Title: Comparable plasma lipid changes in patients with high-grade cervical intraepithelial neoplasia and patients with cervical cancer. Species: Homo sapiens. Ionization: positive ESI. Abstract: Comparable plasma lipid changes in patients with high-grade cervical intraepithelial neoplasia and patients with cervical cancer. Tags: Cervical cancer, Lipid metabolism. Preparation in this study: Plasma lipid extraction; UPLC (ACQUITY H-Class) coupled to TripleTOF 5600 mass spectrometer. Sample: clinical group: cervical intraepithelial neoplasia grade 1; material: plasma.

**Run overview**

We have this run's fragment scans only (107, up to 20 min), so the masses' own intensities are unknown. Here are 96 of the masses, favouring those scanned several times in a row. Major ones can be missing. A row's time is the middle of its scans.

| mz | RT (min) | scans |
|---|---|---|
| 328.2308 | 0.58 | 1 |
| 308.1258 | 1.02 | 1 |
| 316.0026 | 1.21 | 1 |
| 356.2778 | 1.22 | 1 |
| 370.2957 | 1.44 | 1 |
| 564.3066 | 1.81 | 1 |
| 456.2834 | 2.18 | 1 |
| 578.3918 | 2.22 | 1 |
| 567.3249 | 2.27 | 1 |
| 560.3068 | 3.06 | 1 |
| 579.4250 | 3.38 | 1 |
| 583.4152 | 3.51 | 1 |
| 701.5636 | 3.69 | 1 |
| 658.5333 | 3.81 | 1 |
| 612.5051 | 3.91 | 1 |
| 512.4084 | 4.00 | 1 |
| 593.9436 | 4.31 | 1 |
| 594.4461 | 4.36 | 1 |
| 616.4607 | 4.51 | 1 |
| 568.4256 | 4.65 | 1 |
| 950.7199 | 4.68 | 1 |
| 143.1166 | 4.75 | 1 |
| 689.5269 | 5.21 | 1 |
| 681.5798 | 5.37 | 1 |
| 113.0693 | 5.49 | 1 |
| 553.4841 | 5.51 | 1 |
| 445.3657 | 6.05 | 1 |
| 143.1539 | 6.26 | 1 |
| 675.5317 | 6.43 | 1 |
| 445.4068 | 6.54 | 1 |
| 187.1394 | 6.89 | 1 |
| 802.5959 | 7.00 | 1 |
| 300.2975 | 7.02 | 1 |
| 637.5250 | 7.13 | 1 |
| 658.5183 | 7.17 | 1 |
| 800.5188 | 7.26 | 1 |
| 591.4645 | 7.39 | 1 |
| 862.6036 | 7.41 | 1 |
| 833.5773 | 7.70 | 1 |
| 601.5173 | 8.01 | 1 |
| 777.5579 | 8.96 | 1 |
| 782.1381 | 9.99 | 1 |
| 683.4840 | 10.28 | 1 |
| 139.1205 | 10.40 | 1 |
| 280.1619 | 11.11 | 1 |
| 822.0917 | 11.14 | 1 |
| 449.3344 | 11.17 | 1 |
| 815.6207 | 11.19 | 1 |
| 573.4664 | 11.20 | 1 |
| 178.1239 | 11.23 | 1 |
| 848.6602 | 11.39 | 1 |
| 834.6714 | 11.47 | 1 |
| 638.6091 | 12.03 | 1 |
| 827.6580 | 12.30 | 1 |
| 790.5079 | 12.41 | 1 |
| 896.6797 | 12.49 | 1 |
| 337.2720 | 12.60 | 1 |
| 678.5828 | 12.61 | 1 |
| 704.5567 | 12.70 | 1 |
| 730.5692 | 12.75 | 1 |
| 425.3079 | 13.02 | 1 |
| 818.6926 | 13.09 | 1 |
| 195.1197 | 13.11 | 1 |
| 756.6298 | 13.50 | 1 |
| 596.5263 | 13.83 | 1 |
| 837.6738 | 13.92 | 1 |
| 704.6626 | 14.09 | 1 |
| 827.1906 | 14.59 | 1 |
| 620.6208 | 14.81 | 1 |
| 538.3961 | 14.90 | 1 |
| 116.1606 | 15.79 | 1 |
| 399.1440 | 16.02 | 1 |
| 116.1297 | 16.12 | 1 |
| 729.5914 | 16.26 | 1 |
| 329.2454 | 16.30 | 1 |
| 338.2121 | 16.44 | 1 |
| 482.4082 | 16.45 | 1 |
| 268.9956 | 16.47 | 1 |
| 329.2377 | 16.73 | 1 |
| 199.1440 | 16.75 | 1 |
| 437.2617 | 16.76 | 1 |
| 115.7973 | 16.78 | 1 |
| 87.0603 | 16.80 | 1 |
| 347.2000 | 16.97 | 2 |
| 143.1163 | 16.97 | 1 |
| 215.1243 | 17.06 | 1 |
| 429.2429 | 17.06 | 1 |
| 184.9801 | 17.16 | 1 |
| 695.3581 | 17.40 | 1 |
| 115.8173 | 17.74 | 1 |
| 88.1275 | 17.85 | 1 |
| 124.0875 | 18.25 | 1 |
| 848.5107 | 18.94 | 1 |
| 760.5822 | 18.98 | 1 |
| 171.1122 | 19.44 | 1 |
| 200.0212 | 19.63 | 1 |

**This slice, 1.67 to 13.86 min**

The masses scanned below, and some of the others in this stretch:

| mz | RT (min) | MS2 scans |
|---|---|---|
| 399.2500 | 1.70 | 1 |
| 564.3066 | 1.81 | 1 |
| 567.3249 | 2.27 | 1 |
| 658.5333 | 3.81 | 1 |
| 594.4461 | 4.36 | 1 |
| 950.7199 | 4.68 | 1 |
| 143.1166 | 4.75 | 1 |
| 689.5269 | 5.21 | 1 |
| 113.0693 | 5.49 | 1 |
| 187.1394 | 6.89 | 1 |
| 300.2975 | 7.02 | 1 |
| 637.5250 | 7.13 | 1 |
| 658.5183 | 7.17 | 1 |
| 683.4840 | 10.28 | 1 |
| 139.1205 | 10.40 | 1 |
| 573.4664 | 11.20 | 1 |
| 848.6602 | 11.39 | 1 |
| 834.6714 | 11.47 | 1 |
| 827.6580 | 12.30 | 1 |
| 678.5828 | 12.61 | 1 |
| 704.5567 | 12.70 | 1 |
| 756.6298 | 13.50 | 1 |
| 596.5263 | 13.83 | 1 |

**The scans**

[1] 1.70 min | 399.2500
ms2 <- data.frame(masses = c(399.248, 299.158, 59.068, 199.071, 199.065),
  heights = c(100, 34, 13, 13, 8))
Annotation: Ion formula probably C18H40O7P+. A better scan would help confirm this.

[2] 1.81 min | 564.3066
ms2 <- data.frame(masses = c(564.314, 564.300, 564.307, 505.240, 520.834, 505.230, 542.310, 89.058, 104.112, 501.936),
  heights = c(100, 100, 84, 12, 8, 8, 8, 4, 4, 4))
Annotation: Ion formula probably C28H48NNaO7P+. This ion alone may not settle the call.

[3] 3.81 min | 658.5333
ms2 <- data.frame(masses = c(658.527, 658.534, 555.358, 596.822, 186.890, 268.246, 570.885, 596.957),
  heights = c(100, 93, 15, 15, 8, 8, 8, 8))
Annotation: Reads as inorganic or metal-containing ion.

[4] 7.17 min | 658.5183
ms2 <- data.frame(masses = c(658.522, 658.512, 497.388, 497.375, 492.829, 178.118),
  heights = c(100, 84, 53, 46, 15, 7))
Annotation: Ion formula probably C37H73NO6P+. This ion alone may not settle the call.

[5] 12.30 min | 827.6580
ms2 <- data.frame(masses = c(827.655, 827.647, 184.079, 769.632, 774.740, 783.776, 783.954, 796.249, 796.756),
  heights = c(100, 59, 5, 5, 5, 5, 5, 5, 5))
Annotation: Ion formula probably C47H92N2O7P+. A better scan would help confirm this.

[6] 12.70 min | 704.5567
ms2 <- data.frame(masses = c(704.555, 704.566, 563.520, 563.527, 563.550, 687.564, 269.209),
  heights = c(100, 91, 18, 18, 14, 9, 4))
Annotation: Ion formula probably C39H79NO7P+. A better scan would help confirm this.
Peak assignments: 704.566 precursor; 704.555 precursor; 563.520 C33H72O4P+; 269.209 C16H29O3+

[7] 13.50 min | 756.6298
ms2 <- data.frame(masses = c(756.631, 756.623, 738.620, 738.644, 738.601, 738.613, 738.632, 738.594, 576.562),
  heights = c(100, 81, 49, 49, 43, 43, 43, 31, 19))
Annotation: Ion formula probably C44H86NO8+. A better scan would help confirm this.

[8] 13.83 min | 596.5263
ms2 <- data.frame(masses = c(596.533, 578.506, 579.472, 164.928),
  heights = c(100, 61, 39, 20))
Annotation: Reads as inorganic or metal-containing ion.

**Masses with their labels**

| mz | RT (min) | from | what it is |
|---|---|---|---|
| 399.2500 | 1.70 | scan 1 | tentatively C18H40O7P+ |
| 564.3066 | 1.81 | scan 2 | tentatively C28H48NNaO7P+ |
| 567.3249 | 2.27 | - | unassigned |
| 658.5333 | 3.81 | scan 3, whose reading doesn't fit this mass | unassigned |
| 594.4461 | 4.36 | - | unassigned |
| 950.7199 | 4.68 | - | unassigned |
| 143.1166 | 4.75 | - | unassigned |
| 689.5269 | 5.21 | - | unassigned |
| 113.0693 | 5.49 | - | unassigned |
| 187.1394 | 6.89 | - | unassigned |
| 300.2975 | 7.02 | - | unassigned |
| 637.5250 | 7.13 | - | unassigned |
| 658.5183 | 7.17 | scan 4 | tentatively C37H73NO6P+ |
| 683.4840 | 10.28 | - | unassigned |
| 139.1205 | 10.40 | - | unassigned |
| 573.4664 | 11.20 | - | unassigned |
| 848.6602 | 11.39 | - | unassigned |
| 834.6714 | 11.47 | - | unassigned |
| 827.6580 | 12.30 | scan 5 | tentatively C47H92N2O7P+ |
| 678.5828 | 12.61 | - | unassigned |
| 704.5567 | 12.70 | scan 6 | tentatively C39H79NO7P+ |
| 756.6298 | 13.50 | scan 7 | tentatively C44H86NO8+ |
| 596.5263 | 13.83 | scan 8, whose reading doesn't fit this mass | unassigned |